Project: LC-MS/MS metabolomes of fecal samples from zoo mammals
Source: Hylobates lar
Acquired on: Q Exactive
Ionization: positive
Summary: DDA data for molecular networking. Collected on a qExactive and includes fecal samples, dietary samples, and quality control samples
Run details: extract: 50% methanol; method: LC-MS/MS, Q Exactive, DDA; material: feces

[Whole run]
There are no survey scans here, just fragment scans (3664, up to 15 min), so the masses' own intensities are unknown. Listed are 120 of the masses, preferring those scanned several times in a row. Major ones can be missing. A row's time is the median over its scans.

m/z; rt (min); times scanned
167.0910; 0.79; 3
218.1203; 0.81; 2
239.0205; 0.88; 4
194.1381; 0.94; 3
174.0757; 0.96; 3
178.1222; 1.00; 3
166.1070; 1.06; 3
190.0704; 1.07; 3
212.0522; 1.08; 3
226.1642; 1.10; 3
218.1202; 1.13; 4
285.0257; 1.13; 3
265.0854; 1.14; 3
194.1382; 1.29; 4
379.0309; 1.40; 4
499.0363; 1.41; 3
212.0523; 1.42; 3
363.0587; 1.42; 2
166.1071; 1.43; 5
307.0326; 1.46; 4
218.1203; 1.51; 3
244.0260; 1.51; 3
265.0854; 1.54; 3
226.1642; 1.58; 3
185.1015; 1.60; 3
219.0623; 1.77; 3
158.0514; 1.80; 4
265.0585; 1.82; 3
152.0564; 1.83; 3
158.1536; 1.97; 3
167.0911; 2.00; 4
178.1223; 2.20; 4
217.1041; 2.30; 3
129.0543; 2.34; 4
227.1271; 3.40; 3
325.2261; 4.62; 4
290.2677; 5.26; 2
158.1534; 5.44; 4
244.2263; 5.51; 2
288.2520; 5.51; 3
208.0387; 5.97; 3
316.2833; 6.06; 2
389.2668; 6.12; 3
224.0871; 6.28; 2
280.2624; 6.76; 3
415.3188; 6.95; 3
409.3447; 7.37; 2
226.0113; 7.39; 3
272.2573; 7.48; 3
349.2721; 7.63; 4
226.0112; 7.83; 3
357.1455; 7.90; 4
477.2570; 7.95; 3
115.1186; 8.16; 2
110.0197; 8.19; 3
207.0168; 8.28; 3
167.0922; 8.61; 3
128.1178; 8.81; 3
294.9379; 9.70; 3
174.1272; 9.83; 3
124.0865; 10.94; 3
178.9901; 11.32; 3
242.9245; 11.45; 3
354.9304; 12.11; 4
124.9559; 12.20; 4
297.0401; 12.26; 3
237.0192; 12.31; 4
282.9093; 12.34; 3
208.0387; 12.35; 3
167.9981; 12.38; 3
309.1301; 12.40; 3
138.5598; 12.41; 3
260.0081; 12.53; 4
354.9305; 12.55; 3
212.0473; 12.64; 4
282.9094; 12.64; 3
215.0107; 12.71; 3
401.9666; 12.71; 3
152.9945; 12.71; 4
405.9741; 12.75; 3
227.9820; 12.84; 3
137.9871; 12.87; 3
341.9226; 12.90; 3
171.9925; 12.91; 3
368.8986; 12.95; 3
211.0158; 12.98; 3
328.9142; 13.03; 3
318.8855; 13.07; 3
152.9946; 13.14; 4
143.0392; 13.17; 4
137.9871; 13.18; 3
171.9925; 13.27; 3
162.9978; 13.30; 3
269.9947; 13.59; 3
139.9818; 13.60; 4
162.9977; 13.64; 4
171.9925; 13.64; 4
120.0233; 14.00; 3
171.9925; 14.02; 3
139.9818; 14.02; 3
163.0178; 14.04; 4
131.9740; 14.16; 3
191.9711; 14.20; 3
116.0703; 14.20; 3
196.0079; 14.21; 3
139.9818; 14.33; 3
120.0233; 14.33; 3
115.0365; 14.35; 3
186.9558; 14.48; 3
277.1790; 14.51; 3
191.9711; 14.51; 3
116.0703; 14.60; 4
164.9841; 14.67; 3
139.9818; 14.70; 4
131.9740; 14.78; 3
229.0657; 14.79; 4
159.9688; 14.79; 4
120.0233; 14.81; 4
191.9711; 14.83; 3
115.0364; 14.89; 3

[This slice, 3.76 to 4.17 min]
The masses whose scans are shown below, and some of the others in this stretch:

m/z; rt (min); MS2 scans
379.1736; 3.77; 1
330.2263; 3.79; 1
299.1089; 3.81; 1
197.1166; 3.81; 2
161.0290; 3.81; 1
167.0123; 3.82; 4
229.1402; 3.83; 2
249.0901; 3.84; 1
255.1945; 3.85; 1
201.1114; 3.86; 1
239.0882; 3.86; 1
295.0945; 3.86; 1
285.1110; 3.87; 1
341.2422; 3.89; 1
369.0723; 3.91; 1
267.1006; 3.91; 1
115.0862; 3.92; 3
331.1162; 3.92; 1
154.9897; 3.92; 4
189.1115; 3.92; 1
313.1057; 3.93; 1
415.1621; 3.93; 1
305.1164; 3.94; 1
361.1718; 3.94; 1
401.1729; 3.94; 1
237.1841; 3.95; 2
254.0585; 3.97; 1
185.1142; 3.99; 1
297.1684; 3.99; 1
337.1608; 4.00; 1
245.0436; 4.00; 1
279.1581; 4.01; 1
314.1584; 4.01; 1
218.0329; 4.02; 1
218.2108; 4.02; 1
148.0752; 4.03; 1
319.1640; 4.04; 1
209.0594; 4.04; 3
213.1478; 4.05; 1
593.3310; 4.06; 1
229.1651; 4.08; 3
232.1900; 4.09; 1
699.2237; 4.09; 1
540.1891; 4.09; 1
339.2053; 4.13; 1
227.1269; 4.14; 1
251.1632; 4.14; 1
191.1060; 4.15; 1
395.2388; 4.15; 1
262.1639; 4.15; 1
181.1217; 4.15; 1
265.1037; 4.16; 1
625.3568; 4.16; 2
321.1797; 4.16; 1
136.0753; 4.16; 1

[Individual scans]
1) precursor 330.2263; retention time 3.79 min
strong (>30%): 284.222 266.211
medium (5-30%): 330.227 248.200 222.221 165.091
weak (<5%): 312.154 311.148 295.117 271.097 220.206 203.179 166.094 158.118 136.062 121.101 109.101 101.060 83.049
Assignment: Ion C17H32NO5+, likely [M+H]+ of C17H31NO5; structure open.
Assigned peaks:
- m/z 121.101 C9H13+
- m/z 165.091 C10H13O2+
- m/z 222.221 C15H28N+
- m/z 248.200 C16H26NO+
- m/z 266.211 C16H28NO2+ (loss of CH2O2 + H2O)
- m/z 284.222 C16H30NO3+ (loss of CH2O2)
- m/z 330.227 C17H32NO5+ precursor
Chance of each structure for C17H31NO5 [M+H]+:
- 2-amino-4-dodecanoylpentanedioic acid, CCCCCCCCCCCC(=O)C(CC(N)C(=O)O)C(=O)O (0.07)
- 2-amino-2-dodecanoylpentanedioic acid, CCCCCCCCCCCC(=O)C(N)(CCC(=O)O)C(=O)O (0.05)
- NC(CCC(=O)CCCCCCCCCCCC(=O)O)C(=O)O (in silico) (0.03)
- not listed (0.85)

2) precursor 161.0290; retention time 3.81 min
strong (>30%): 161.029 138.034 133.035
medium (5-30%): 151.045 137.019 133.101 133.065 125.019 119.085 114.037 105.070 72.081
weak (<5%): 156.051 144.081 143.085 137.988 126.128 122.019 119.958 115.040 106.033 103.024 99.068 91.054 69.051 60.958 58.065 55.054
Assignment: Reads as magnesium adduct ion (MgC4H9O5+).

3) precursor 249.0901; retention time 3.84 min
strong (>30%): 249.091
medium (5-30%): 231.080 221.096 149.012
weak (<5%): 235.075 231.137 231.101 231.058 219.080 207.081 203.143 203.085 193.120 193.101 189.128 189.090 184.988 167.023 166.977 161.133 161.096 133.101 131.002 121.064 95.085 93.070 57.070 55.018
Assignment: Best ion formula, uncertain: C17H13O2+.
Assigned peaks:
- m/z 55.018 C3H3O+
- m/z 193.101 C15H13+ (loss of C2O2)
- m/z 207.081 C15H11O+ (loss of C2H2O)
- m/z 219.080 C16H11O+ (loss of CH2O)
- m/z 221.096 C16H13O+ (loss of CO)
- m/z 231.080 C17H11O+ (loss of H2O)
- m/z 235.075 C16H11O2+ (loss of CH2)
- m/z 249.091 C17H13O2+ precursor

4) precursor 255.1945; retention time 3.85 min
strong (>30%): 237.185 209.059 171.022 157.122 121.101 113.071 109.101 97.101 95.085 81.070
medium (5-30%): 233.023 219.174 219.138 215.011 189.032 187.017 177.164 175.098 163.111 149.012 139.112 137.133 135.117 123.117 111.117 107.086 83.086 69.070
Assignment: Ion formula C15H27O3+; adduct and structure open.
Assigned peaks:
- m/z 69.070 C5H9+
- m/z 81.070 C6H9+
- m/z 83.086 C6H11+
- m/z 95.085 C7H11+
- m/z 97.101 C7H13+
- m/z 107.086 C8H11+
- m/z 109.101 C8H13+
- m/z 111.117 C8H15+
- m/z 121.101 C9H13+
- m/z 123.117 C9H15+
- m/z 135.117 C10H15+
- m/z 137.133 C10H17+
- m/z 139.112 C9H15O+
- m/z 157.122 C9H17O2+ (loss of C6H10O)
- m/z 177.164 C13H21+ (loss of C2H6O3)
- m/z 219.174 C15H23O+ (loss of 2 H2O)
- m/z 237.185 C15H25O2+ (loss of H2O)

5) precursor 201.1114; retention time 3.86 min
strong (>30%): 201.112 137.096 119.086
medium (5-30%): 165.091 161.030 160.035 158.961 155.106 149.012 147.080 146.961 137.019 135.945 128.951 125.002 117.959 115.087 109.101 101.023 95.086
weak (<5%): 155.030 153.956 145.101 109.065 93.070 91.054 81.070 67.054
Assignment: Ion C10H17O4+, likely [M+H]+ of C10H16O4; structure open.
Assigned peaks:
- m/z 81.070 C6H9+
- m/z 95.086 C7H11+
- m/z 101.023 C4H5O3+
- m/z 109.101 C8H13+ (loss of C2H4O4)
- m/z 119.086 C9H11+
- m/z 137.096 C9H13O+ (loss of CH2O2 + H2O)
- m/z 147.080 C10H11O+ (loss of 3 H2O)
- m/z 155.106 C9H15O2+ (loss of CH2O2)
- m/z 165.091 C10H13O2+ (loss of 2 H2O)
- m/z 201.112 C10H17O4+ precursor
Chance of each structure:
- 2-(cyclohexylmethyl)propanedioic acid, O=C(O)C(CC1CCCCC1)C(=O)O as [M+H]+ (0.07)
- Hydroxysebacic acid, O=C(O)CCCCCCC(O)CC(=O)O as [M+H-H2O]+ (0.06)
- not listed (0.87)

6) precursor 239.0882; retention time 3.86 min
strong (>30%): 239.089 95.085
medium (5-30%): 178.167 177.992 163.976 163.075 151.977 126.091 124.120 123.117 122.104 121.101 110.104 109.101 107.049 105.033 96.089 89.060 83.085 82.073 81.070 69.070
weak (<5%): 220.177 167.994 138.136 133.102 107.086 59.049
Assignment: Best ion formula, uncertain: C10H16NaO5+. Another ion of the same compound would help confirm this.

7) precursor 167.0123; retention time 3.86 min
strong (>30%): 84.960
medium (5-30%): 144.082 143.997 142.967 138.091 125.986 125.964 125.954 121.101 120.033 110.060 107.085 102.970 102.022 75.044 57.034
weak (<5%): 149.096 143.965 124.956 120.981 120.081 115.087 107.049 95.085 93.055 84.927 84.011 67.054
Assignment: Likely inorganic or metal-containing ion. A better scan would help confirm this.

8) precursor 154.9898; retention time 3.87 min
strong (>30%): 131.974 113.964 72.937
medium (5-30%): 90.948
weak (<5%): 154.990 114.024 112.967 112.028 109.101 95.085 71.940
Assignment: Likely inorganic or metal-containing ion.

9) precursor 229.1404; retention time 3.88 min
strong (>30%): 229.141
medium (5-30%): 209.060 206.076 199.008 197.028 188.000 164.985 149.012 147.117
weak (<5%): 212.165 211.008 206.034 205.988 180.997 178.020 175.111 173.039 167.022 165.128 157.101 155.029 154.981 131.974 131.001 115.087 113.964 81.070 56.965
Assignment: Best ion formula, uncertain: C10H22NaO4+. Another ion of the same compound would help confirm this.

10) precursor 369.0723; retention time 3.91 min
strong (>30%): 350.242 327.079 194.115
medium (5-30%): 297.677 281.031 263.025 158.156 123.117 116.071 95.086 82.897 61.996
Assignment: Best ion formula, uncertain: C18H18KO6+. Another ion of the same compound would help confirm this.

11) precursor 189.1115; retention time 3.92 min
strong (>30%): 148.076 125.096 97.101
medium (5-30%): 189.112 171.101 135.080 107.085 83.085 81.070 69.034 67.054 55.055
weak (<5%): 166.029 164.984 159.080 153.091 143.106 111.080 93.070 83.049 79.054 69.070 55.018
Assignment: Ion C9H17O4+, likely [M+H]+ of C9H16O4; structure open. Likely class: Fatty Acyls.
Assigned peaks:
- m/z 55.055 C4H7+
- m/z 67.054 C5H7+
- m/z 69.034 C4H5O+
- m/z 81.070 C6H9+
- m/z 83.085 C6H11+
- m/z 97.101 C7H13+ (loss of C2H4O4)
- m/z 107.085 C8H11+
- m/z 125.096 C8H13O+ (loss of CH2O2 + H2O)
- m/z 135.080 C9H11O+ (loss of 3 H2O)
- m/z 143.106 C8H15O2+ (loss of CH2O2)
- m/z 153.091 C9H13O2+ (loss of 2 H2O)
- m/z 171.101 C9H15O3+ (loss of H2O)
- m/z 189.112 C9H17O4+ precursor

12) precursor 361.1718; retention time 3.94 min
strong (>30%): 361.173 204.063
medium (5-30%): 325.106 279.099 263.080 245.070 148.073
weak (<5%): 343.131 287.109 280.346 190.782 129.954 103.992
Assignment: Best ion formula, uncertain: C17H26N2NaO5+. Another ion of the same compound would help confirm this.
Assigned peaks:
- m/z 148.073 C7H11NNaO+
- m/z 204.063 C9H11NNaO3+
- m/z 361.173 C17H26N2NaO5+ precursor

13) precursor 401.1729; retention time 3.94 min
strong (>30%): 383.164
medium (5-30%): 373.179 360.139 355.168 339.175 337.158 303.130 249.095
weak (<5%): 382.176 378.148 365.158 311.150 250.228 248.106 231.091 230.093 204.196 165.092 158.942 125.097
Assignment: Losses from the precursor: H2O to 383.164, CH2O2 to 355.168, CH2O2 + H2O to 337.158. No formula scored well. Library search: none.

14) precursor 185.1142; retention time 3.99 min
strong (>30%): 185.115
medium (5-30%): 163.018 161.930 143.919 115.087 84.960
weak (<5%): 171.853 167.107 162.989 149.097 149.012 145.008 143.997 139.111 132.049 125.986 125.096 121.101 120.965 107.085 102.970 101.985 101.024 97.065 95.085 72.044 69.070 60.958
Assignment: Low-mass fragments fit 115.087 C5H11N2O+. No formula scored well. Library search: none.

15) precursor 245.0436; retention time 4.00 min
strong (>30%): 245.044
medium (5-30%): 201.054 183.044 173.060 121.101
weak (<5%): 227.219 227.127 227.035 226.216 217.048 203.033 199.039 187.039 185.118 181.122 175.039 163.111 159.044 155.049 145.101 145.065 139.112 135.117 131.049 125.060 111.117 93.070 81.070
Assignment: Ion C13H9O5+, likely [M+H]+ of C13H8O5; structure open.
Assigned peaks:
- m/z 131.049 C9H7O+
- m/z 145.065 C10H9O+ (loss of C3O4)
- m/z 155.049 C11H7O+ (loss of C2H2O4)
- m/z 159.044 C10H7O2+ (loss of C3H2O3)
- m/z 173.060 C11H9O2+ (loss of C2O3)
- m/z 175.039 C10H7O3+ (loss of C3H2O2)
- m/z 183.044 C12H7O2+ (loss of CH2O3)
- m/z 187.039 C11H7O3+ (loss of C2H2O2)
- m/z 199.039 C12H7O3+ (loss of CH2O2)
- m/z 201.054 C12H9O3+ (loss of CO2)
- m/z 203.033 C11H7O4+ (loss of C2H2O)
- m/z 227.035 C13H7O4+ (loss of H2O)
- m/z 245.044 C13H9O5+ precursor
Chance of each structure for C13H8O5 [M+H]+:
- Urolithin C, O=c1oc2cc(O)ccc2c2cc(O)c(O)cc12 (0.34)
- 4-(furan-2-yl)-6,7-dihydroxychromen-2-one, O=c1cc(-c2ccco2)c2cc(O)c(O)cc2o1 (0.07)
- (3-hydroxydibenzofuran-2-yl) hydrogen carbonate, O=C(O)Oc1cc2c(cc1O)oc1ccccc12 (0.05)
- not listed (0.54)

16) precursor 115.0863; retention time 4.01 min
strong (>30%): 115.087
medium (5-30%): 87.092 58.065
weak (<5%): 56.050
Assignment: [M+H]+ of C5H10N2O; best candidate, uncertain: 1,3-Dimethyl-2-imidazolidinone, CN1CCN(C)C1=O.
Assigned peaks:
- m/z 56.050 C3H6N+ (loss of C2H5NO)
- m/z 58.065 C3H8N+ (loss of C2H3NO)
- m/z 87.092 C4H11N2+ (loss of CO)
- m/z 115.087 C5H11N2O+ precursor
Chance of each structure for C5H10N2O [M+H]+:
- 1,3-Dimethyl-2-imidazolidinone, CN1CCN(C)C1=O (0.68)
- 1-methylpiperazin-2-one, CN1CCNCC1=O (0.07)
- not listed (0.25)

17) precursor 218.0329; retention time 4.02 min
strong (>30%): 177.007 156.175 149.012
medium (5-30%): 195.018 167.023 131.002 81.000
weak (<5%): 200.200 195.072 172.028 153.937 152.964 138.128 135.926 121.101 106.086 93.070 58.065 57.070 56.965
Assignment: Likely metal adduct ion. A better scan would help confirm this.

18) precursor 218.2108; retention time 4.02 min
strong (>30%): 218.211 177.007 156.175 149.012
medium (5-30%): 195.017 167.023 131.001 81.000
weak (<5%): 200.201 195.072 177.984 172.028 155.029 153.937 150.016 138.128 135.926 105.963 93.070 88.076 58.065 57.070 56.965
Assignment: Ion C12H28NO2+, likely [M+H]+ of C12H27NO2; structure open.

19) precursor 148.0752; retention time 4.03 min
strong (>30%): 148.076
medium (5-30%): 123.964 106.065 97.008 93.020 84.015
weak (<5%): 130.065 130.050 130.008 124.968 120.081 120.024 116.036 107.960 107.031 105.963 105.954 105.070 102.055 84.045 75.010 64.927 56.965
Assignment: Ion C9H10NO+, likely [M+H]+ of C9H9NO; structure open.

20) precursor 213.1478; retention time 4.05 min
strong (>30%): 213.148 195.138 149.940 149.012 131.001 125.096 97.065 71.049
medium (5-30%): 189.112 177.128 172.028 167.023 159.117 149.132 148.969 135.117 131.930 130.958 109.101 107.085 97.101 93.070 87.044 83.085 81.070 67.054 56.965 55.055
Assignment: Ion formula C12H21O3+; adduct and structure open.
Assigned peaks:
- m/z 55.055 C4H7+
- m/z 67.054 C5H7+
- m/z 71.049 C4H7O+
- m/z 81.070 C6H9+
- m/z 83.085 C6H11+
- m/z 87.044 C4H7O2+
- m/z 93.070 C7H9+
- m/z 97.065 C6H9O+
- m/z 97.101 C7H13+
- m/z 107.085 C8H11+
- m/z 109.101 C8H13+
- m/z 125.096 C8H13O+ (loss of C4H8O2)
- m/z 135.117 C10H15+ (loss of C2H6O3)
- m/z 149.132 C11H17+ (loss of CH2O2 + H2O)
- m/z 159.117 C12H15+ (loss of 3 H2O)
- m/z 177.128 C12H17O+ (loss of 2 H2O)
- m/z 195.138 C12H19O2+ (loss of H2O)
- m/z 213.148 C12H21O3+ precursor

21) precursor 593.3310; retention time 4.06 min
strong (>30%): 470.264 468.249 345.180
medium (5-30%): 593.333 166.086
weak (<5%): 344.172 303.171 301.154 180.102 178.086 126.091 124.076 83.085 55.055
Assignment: [M+H]+ of C33H44N4O6; best candidate, uncertain: Urobilinogen, CCC1=C(C)C(Cc2[nH]c(Cc3[nH]c(CC4NC(=O)C(C)=C4CC)c(C)c3CCC(=O)O)c(CCC(=O)O)c2C)NC1=O. Likely class: Tetrapyrroles and derivatives.
Assigned peaks:
- m/z 166.086 C9H12NO2+
- m/z 345.180 C19H25N2O4+
- m/z 468.249 C26H34N3O5+
- m/z 470.264 C26H36N3O5+
- m/z 593.333 C33H45N4O6+ precursor
Chance of each structure for C33H44N4O6 [M+H]+:
- Urobilinogen, CCC1=C(C)C(Cc2[nH]c(Cc3[nH]c(CC4NC(=O)C(C)=C4CC)c(C)c3CCC(=O)O)c(CCC(=O)O)c2C)NC1=O (0.52)
- not listed (0.48)

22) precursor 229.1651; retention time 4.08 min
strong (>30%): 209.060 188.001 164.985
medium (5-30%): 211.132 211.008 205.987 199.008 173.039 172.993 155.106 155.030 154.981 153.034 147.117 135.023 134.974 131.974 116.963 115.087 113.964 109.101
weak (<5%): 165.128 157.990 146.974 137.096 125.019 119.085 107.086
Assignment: Ion formula C10H21N4O2+; adduct and structure open. A better scan would help confirm this. Much of the strong signal is not assigned to this ion.

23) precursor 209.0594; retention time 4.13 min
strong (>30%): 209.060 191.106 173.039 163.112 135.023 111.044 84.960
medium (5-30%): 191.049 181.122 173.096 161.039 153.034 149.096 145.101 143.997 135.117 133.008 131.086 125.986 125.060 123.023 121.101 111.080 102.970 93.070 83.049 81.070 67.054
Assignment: Losses from the precursor: 2 H2O to 173.039. Low-mass fragments fit 131.086 C10H11+, 111.080 C7H11O+, 83.049 C5H7O+, 81.070 C6H9+, 67.054 C5H7+. No formula scored well. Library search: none.

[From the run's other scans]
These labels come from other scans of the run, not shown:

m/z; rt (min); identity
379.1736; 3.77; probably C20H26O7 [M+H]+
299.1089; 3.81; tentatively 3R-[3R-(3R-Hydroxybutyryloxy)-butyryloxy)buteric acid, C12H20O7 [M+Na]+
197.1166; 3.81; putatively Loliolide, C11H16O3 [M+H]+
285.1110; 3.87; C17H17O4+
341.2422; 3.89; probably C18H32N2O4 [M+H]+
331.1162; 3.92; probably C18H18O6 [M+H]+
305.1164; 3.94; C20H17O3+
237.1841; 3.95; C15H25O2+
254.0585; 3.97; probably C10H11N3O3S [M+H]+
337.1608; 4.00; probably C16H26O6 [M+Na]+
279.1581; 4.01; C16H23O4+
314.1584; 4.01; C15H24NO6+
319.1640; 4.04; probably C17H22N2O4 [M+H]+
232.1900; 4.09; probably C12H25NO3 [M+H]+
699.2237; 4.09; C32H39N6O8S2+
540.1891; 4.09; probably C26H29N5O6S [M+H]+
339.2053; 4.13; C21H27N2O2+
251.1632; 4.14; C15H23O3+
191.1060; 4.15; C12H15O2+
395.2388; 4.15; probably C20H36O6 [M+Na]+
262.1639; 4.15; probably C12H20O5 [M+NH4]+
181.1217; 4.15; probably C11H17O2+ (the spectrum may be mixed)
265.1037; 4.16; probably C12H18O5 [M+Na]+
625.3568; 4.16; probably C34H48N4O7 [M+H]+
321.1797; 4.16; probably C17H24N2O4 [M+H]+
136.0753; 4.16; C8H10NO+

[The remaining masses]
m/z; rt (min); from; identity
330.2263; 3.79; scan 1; probably C17H31NO5 [M+H]+
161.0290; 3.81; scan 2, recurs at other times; probably a magnesium adduct ion (perhaps background, or a peak's tail)
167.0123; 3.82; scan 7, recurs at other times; probably an inorganic or metal-containing ion (perhaps background, or a peak's tail)
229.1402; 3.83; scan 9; tentatively C10H22NaO4+
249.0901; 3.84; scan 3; tentatively C17H13O2+
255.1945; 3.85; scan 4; C15H27O3+
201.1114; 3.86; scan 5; probably C10H16O4 [M+H]+
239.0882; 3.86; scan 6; tentatively C10H16NaO5+
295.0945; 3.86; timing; probably [M+H-2H2O]+ of the molecule that gives 331.1162 (C18H18O6)
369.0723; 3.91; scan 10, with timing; probably [M+K]+ of the molecule that gives 331.1162 (C18H18O6)
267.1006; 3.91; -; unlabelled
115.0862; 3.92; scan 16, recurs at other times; tentatively 1,3-Dimethyl-2-imidazolidinone, C5H10N2O [M+H]+ (perhaps background, or a peak's tail)
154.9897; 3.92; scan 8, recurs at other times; probably an inorganic or metal-containing ion (perhaps background, or a peak's tail)
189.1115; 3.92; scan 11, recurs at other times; probably C9H16O4 [M+H]+ (perhaps background, or a peak's tail)
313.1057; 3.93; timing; probably [M+H-H2O]+ of the molecule that gives 331.1162 (C18H18O6)
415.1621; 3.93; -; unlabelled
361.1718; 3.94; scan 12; tentatively C17H26N2NaO5+
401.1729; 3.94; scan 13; unlabelled
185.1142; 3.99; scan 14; unlabelled
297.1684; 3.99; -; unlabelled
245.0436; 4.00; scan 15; probably C13H8O5 [M+H]+
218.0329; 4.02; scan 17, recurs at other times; probably a metal adduct ion (perhaps background, or a peak's tail)
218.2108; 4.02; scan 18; probably C12H27NO2 [M+H]+
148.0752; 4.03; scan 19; probably C9H9NO [M+H]+
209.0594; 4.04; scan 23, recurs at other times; unlabelled (perhaps background, or a peak's tail)
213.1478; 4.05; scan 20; C12H21O3+
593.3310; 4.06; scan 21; tentatively Urobilinogen, C33H44N4O6 [M+H]+
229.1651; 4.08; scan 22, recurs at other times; probably C10H21N4O2+ (the spectrum may be mixed) (perhaps background, or a peak's tail)
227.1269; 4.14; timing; probably [M+H-H2O]+ of the molecule that gives 262.1639 (C12H20O5)

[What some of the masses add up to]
- At 3.92 min, 4 masses probably come from one molecule, C18H18O6: 331.1162 [M+H]+, 369.0723 [M+K]+, 313.1057 [M+H-H2O]+ and 295.0945 [M+H-2H2O]+.
- At 4.15 min, 2 masses probably come from one molecule, C12H20O5: 262.1639 [M+NH4]+ and 227.1269 [M+H-H2O]+.